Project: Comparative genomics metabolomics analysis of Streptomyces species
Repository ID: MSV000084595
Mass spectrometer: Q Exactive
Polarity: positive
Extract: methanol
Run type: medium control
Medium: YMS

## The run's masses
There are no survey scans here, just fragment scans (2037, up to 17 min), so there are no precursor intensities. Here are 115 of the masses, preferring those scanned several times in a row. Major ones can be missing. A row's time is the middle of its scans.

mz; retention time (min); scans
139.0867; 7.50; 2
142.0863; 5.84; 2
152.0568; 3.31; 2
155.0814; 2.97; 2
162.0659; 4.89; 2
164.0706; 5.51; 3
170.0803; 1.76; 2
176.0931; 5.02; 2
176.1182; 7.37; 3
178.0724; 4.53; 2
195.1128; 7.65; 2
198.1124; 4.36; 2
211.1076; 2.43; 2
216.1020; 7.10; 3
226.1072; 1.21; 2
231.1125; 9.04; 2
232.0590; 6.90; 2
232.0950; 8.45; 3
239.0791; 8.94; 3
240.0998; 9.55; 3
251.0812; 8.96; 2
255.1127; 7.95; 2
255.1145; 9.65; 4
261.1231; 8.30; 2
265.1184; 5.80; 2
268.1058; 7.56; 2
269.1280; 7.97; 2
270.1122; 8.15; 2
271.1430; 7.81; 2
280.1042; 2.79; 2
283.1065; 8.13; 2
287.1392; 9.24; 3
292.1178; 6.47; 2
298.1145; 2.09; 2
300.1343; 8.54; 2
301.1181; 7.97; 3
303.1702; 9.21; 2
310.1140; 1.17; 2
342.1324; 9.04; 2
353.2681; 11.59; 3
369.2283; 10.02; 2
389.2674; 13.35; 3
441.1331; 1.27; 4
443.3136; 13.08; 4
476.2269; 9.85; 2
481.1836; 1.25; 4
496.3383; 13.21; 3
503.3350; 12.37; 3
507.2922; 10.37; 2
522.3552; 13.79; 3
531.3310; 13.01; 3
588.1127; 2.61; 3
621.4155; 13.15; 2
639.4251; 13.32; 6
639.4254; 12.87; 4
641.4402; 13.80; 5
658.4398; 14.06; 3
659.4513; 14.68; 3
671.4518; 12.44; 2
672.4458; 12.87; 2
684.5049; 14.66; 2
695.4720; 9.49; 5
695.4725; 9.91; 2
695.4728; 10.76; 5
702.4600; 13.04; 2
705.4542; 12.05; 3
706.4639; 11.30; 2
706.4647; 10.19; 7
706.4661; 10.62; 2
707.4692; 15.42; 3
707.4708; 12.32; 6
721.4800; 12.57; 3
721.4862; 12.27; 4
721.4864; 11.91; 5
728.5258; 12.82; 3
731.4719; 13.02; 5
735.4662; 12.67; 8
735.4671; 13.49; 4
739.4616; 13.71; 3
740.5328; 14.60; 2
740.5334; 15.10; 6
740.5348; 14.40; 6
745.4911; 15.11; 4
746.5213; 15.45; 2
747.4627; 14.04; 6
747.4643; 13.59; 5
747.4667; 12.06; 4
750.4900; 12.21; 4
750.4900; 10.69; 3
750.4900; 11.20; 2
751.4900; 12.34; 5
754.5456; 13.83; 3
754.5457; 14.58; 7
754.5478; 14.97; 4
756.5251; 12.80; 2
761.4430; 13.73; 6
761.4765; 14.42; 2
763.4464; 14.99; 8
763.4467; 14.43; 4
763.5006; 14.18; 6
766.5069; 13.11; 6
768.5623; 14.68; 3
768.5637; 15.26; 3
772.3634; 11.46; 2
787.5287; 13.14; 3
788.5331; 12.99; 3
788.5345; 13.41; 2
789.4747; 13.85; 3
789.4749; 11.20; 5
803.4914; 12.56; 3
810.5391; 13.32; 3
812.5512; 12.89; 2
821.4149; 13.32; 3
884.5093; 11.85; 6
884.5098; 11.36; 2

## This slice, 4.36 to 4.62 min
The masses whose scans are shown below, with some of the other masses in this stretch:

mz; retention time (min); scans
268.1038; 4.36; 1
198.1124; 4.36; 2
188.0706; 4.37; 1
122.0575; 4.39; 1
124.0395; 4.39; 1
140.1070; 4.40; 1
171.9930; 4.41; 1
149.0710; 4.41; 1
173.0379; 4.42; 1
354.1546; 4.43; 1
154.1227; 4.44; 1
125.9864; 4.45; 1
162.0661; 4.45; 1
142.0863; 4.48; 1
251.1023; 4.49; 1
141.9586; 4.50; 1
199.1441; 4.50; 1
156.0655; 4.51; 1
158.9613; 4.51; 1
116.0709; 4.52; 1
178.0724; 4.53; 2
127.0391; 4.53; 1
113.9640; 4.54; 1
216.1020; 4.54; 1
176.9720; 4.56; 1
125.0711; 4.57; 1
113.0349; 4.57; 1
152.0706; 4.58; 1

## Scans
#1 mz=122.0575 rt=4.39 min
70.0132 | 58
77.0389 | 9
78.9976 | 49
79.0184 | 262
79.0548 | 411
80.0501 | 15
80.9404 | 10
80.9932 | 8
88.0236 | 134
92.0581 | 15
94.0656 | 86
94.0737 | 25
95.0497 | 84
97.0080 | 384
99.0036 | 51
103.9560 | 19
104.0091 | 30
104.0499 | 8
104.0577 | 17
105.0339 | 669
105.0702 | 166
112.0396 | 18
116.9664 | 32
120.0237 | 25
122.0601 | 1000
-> Likely formula C7H7NO ([M+H]+, ion C7H8NO+).
Peaks:
79.0184: C5H3O+ (loss of C2H5N)
79.0548: C6H7+ (loss of HNCO)
94.0656: C6H8N+ (loss of CO)
95.0497: C6H7O+ (loss of HCN)
105.0339: C7H5O+ (loss of NH3)
122.0601: C7H8NO+ precursor
Structure candidates for C7H7NO [M+H]+, most likely first:
Benzamide, NC(=O)c1ccccc1: 0.12
not listed: 0.88

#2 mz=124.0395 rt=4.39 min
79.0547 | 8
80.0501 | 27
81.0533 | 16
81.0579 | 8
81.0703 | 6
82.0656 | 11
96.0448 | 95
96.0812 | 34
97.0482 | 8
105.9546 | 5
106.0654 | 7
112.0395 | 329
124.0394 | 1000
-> Likely formula C6H5NO2 ([M+H]+, ion C6H6NO2+).
Peaks:
80.0501: C5H6N+ (loss of CO2)
96.0448: C5H6NO+ (loss of CO)
124.0394: C6H6NO2+ precursor

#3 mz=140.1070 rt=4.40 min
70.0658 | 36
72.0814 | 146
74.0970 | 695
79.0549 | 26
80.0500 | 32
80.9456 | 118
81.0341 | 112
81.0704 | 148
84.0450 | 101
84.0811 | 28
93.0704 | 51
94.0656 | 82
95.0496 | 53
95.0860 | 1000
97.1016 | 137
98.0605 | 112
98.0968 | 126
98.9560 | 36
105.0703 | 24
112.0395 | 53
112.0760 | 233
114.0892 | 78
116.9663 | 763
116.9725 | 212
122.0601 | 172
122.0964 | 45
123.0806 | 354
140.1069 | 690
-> The ion is C8H14NO+.
Peaks:
72.0814: C4H10N+ (loss of C4H4O)
74.0970: C4H12N+ (loss of C4H2O)
81.0341: C5H5O+ (loss of C3H9N)
81.0704: C6H9+ (loss of C2H5NO)
84.0450: C4H6NO+ (loss of C4H8)
93.0704: C7H9+ (loss of CH5NO)
94.0656: C6H8N+ (loss of C2H6O)
95.0496: C6H7O+ (loss of C2H7N)
95.0860: C7H11+ (loss of CH3NO)
97.1016: C7H13+ (loss of HNCO)
98.0605: C5H8NO+ (loss of C3H6)
98.0968: C6H12N+ (loss of C2H2O)
112.0760: C6H10NO+ (loss of C2H4)
122.0964: C8H12N+ (loss of H2O)
123.0806: C8H11O+ (loss of NH3)
140.1069: C8H14NO+ precursor

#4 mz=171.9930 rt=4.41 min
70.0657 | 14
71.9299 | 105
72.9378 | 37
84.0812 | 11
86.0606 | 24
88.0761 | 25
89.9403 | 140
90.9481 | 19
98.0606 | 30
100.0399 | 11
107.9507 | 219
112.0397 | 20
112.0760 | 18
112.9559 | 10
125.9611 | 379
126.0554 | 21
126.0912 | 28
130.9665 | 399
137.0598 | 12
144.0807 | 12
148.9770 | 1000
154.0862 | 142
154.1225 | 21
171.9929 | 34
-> Likely inorganic or metal-containing ion.

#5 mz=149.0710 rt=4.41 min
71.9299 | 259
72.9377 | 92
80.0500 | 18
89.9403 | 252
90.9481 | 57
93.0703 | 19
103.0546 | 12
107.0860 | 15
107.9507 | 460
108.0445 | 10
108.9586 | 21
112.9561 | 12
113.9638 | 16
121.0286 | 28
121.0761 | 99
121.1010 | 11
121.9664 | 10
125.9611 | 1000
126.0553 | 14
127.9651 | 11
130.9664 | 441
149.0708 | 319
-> The ion is C8H9N2O+. A better scan would help confirm this. Much of the strong signal is not assigned to this ion.

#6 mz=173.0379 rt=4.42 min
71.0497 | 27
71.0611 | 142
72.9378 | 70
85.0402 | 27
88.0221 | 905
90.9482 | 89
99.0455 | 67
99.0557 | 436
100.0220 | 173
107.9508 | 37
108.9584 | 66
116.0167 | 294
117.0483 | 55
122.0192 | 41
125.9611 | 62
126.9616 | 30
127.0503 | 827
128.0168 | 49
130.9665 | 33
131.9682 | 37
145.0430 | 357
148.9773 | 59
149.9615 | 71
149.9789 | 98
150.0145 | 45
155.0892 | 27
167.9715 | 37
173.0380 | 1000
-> Tentatively O=C1NCC(=O)N2CSCC12 or a related isomer (C6H8N2O2S, [M+H]+).
Peaks:
71.0611: C3H7N2+
88.0221: C3H6NS+ (loss of C3H3NO2)
99.0557: C4H7N2O+ (loss of C2H2OS)
100.0220: C4H6NS+ (loss of C2H3NO2)
116.0167: C4H6NOS+ (loss of C2H3NO)
117.0483: C4H9N2S+ (loss of C2O2)
127.0503: C5H7N2O2+ (loss of CH2S)
128.0168: C5H6NOS+ (loss of CH3NO)
145.0430: C5H9N2OS+ (loss of CO)
173.0380: C6H9N2O2S+ precursor
Structure candidates for C6H8N2O2S [M+H]+, most likely first:
O=C1NCC(=O)N2CSCC12: 0.36
not listed: 0.64

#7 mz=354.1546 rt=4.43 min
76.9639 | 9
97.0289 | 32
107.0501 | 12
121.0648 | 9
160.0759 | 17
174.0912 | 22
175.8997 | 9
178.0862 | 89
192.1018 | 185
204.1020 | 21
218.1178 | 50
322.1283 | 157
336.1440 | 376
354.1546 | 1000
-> The ion is C17H24NO7+.
Peaks:
97.0289: C5H5O2+
160.0759: C10H10NO+
174.0912: C11H12NO+
178.0862: C10H12NO2+
192.1018: C11H14NO2+
204.1020: C12H14NO2+
218.1178: C13H16NO2+
322.1283: C16H20NO6+ (loss of CH4O)
336.1440: C17H22NO6+ (loss of H2O)
354.1546: C17H24NO7+ precursor

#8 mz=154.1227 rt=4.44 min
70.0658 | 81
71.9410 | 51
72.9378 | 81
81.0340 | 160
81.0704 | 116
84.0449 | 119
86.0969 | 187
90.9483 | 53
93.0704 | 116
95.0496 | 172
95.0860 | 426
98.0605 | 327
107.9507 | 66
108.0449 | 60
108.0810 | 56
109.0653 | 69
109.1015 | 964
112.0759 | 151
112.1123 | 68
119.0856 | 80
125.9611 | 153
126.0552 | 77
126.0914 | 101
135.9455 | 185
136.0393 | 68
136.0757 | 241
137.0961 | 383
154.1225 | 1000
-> The ion is C9H16NO+.
Peaks:
70.0658: C4H8N+ (loss of C5H8O)
81.0340: C5H5O+ (loss of C4H11N)
81.0704: C6H9+ (loss of C3H7NO)
84.0449: C4H6NO+ (loss of C5H10)
86.0969: C5H12N+ (loss of C4H4O)
93.0704: C7H9+ (loss of C2H7NO)
95.0496: C6H7O+ (loss of C3H9N)
95.0860: C7H11+ (loss of C2H5NO)
98.0605: C5H8NO+ (loss of C4H8)
108.0810: C7H10N+ (loss of C2H6O)
109.0653: C7H9O+ (loss of C2H7N)
109.1015: C8H13+ (loss of CH3NO)
112.0759: C6H10NO+ (loss of C3H6)
112.1123: C7H14N+ (loss of C2H2O)
119.0856: C9H11+ (loss of H2O + NH3)
126.0914: C7H12NO+ (loss of C2H4)
137.0961: C9H13O+ (loss of NH3)
154.1225: C9H16NO+ precursor

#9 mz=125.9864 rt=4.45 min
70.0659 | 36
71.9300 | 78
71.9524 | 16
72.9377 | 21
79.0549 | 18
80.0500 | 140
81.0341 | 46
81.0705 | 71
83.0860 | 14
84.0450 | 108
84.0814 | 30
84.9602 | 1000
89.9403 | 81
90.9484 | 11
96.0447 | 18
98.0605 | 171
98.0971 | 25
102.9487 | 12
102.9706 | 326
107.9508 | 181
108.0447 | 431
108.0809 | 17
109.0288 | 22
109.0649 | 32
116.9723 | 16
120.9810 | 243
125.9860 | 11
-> Likely calcium adduct ion: CaC3H4NO2+.

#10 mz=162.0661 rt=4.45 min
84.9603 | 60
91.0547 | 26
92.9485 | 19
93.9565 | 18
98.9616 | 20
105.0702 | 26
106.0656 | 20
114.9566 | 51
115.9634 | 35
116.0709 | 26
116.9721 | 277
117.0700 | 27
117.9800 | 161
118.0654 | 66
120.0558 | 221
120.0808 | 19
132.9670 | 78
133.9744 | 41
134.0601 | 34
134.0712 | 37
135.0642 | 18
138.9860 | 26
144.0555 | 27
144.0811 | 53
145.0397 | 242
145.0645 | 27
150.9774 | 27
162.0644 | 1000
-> Losses from the precursor: NH3 to 145.0397, CO to 134.0712, C2H2O to 120.0558. Small ions: 144.0555 C8H6N3+, 134.0712 C7H8N3+, 120.0558 C6H6N3+, 118.0654 C8H8N+, 117.0700 C9H9+, 106.0656 C7H8N+, 105.0702 C8H9+, 91.0547 C7H7+. No confident formula. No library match.

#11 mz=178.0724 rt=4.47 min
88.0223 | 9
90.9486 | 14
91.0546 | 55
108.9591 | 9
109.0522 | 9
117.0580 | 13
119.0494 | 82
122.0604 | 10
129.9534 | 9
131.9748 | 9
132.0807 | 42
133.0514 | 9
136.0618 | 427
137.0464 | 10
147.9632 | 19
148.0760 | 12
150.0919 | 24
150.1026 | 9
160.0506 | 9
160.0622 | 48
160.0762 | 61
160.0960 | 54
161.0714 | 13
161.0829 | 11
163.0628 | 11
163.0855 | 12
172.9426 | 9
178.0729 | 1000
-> Likely formula C7H7N5O ([M+H]+, ion C7H8N5O+).
Peaks:
136.0618: C5H6N5+ (loss of C2H2O)
160.0622: C7H6N5+ (loss of H2O)
178.0729: C7H8N5O+ precursor

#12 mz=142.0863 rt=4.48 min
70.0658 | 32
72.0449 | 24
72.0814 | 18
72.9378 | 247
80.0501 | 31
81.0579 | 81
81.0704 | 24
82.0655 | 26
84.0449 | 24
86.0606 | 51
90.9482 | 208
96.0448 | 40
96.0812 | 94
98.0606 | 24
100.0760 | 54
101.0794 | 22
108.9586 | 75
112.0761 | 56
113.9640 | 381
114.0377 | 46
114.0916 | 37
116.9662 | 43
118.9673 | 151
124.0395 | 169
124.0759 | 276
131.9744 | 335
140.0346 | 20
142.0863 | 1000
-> Best ion formula, uncertain: C7H12NO2+. Much of the strong signal is not assigned to this ion.

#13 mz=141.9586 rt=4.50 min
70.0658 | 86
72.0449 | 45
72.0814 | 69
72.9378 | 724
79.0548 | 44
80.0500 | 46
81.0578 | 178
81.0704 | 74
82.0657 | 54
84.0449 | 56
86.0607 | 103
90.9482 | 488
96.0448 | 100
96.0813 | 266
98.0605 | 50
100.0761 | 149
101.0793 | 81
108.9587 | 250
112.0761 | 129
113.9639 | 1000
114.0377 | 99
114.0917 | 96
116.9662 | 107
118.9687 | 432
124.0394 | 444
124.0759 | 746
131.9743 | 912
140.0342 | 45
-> Likely inorganic or metal-containing ion.

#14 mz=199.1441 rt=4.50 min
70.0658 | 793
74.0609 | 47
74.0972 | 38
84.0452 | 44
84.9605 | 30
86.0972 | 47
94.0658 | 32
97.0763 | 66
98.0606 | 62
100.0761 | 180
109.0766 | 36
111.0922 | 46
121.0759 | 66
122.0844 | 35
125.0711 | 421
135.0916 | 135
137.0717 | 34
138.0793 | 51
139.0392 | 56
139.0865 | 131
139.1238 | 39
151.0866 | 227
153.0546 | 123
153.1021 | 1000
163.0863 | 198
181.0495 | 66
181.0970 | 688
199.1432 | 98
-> The ion is C10H19N2O2+.
Peaks:
70.0658: C4H8N+
74.0609: C3H8NO+
84.0452: C4H6NO+
86.0972: C5H12N+
97.0763: C5H9N2+
98.0606: C5H8NO+
100.0761: C5H10NO+ (loss of C5H9NO)
111.0922: C6H11N2+ (loss of C4H8O2)
121.0759: C7H9N2+
125.0711: C6H9N2O+ (loss of C4H10O)
135.0916: C8H11N2+
139.0865: C7H11N2O+ (loss of C3H8O)
151.0866: C8H11N2O+
153.1021: C8H13N2O+ (loss of C2H6O)
199.1432: C10H19N2O2+ precursor

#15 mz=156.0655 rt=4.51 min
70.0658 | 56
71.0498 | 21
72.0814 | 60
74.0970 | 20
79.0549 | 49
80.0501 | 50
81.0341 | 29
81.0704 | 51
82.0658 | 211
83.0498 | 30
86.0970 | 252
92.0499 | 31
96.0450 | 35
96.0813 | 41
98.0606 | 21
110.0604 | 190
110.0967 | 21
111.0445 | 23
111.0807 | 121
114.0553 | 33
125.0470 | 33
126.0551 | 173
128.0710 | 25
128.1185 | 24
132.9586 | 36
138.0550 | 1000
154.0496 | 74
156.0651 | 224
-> Likely formula C7H9NO3 ([M+H]+, ion C7H10NO3+).
Peaks:
70.0658: C4H8N+ (loss of C3H2O3)
72.0814: C4H10N+ (loss of C3O3)
79.0549: C6H7+ (loss of CH3NO3)
80.0501: C5H6N+ (loss of C2H4O3)
81.0704: C6H9+ (loss of CHNO3)
82.0658: C5H8N+ (loss of C2H2O3)
110.0604: C6H8NO+ (loss of CH2O2)
126.0551: C6H8NO2+ (loss of CH2O)
138.0550: C7H8NO2+ (loss of H2O)
156.0651: C7H10NO3+ precursor

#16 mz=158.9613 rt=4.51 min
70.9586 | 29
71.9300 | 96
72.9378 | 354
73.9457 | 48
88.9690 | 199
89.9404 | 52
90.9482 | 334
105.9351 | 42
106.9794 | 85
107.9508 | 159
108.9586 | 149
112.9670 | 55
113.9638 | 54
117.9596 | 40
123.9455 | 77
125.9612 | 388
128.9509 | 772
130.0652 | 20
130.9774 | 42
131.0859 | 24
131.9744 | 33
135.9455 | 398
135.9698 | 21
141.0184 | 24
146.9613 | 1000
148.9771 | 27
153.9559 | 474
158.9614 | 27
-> Likely salt cluster ion.

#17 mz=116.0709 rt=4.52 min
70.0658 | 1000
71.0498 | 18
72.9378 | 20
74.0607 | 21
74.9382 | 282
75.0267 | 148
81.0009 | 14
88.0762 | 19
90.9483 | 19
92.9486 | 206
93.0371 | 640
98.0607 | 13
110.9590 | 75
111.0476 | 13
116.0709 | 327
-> [M+H]+ of C5H9NO2, probably Proline, O=C(O)C1CCCN1.

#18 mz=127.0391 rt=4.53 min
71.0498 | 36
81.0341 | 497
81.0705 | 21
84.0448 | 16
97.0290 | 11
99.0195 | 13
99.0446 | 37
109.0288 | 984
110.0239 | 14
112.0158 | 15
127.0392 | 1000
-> The ion is C6H7O3+.
Peaks:
81.0341: C5H5O+ (loss of CH2O2)
109.0288: C6H5O2+ (loss of H2O)
127.0392: C6H7O3+ precursor

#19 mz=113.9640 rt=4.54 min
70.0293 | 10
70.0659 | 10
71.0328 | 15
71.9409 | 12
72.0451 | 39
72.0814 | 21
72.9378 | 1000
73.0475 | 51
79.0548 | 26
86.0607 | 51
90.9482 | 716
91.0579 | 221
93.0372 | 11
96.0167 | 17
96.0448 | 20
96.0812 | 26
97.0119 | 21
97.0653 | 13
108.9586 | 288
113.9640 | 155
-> Likely iron adduct ion: FeC2H4NO+.

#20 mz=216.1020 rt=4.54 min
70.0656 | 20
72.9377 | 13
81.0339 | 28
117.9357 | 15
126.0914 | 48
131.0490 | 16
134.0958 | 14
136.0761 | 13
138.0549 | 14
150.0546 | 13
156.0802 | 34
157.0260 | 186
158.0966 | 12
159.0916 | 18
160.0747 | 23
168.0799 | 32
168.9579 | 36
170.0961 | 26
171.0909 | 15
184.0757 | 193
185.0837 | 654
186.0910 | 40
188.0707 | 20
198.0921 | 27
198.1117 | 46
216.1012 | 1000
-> Likely formula C13H13NO2 ([M+H]+, ion C13H14NO2+).
Peaks:
81.0339: C5H5O+
156.0802: C11H10N+ (loss of C2H4O2)
184.0757: C12H10NO+ (loss of CH4O)
185.0837: C12H11NO+•
186.0910: C12H12NO+ (loss of CH2O)
198.0921: C13H12NO+ (loss of H2O)
216.1012: C13H14NO2+ precursor

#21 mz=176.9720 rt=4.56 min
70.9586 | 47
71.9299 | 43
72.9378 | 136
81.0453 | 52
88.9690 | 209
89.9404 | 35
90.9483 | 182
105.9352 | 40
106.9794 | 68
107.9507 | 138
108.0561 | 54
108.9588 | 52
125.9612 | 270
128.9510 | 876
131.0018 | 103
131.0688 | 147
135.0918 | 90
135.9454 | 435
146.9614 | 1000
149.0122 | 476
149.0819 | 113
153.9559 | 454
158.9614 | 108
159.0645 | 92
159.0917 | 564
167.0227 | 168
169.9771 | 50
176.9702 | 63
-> Likely inorganic or metal-containing ion.

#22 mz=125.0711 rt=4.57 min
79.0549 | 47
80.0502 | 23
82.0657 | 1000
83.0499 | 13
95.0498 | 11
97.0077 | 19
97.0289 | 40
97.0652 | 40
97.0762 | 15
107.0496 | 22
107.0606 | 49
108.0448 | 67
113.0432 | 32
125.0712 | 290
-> The ion is C6H9N2O+.
Peaks:
82.0657: C5H8N+ (loss of HNCO)
107.0606: C6H7N2+ (loss of H2O)
108.0448: C6H6NO+ (loss of NH3)
125.0712: C6H9N2O+ precursor

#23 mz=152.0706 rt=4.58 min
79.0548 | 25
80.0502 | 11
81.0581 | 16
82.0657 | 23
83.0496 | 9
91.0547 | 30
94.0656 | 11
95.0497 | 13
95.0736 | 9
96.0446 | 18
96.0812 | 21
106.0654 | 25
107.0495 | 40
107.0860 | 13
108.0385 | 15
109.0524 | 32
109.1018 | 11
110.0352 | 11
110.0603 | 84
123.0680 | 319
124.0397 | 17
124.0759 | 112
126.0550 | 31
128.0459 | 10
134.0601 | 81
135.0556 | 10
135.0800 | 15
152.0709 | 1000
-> The ion is C8H10NO2+.
Peaks:
79.0548: C6H7+ (loss of C2H3NO2)
82.0657: C5H8N+ (loss of C3H2O2)
91.0547: C7H7+ (loss of CH3NO2)
95.0497: C6H7O+ (loss of C2H3NO)
96.0446: C5H6NO+ (loss of C3H4O)
96.0812: C6H10N+ (loss of C2O2)
106.0654: C7H8N+ (loss of CH2O2)
107.0495: C7H7O+ (loss of CH3NO)
109.0524: C6H7NO+•
110.0603: C6H8NO+ (loss of C2H2O)
123.0680: C7H9NO+•
124.0397: C6H6NO2+ (loss of C2H4)
124.0759: C7H10NO+ (loss of CO)
126.0550: C6H8NO2+ (loss of C2H2)
134.0601: C8H8NO+ (loss of H2O)
152.0709: C8H10NO2+ precursor

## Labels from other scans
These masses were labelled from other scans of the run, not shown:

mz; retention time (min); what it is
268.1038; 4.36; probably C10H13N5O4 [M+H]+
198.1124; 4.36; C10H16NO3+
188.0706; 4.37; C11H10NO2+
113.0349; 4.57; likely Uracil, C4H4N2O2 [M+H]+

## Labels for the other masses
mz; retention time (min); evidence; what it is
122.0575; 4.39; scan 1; probably C7H7NO [M+H]+
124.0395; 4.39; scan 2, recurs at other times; probably C6H5NO2 [M+H]+ (perhaps background, or a peak's tail)
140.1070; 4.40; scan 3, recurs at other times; C8H14NO+ (perhaps background, or a peak's tail)
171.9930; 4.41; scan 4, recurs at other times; probably an inorganic or metal-containing ion (perhaps background, or a peak's tail)
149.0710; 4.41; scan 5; probably C8H9N2O+ (the spectrum may be mixed)
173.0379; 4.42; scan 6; tentatively O=C1NCC(=O)N2CSCC12 or an isomer, C6H8N2O2S [M+H]+
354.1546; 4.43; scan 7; C17H24NO7+
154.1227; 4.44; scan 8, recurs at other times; C9H16NO+ (perhaps background, or a peak's tail)
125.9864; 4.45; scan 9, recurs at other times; probably a calcium adduct ion (perhaps background, or a peak's tail)
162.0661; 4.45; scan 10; unassigned
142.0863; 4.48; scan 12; tentatively C7H12NO2+ (the spectrum may be mixed)
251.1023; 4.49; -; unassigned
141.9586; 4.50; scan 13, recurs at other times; probably an inorganic or metal-containing ion (perhaps background, or a peak's tail)
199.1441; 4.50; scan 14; C10H19N2O2+
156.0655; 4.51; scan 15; probably C7H9NO3 [M+H]+
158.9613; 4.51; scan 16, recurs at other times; probably a salt cluster ion (perhaps background, or a peak's tail)
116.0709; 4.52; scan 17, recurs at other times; likely Proline, C5H9NO2 [M+H]+ (perhaps background, or a peak's tail)
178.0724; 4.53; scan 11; probably C7H7N5O [M+H]+
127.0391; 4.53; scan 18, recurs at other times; C6H7O3+ (perhaps background, or a peak's tail)
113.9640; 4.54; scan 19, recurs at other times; probably an iron adduct ion (perhaps background, or a peak's tail)
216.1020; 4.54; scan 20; probably C13H13NO2 [M+H]+
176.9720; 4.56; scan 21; probably an inorganic or metal-containing ion
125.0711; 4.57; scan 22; C6H9N2O+
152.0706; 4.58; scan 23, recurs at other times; C8H10NO2+ (perhaps background, or a peak's tail)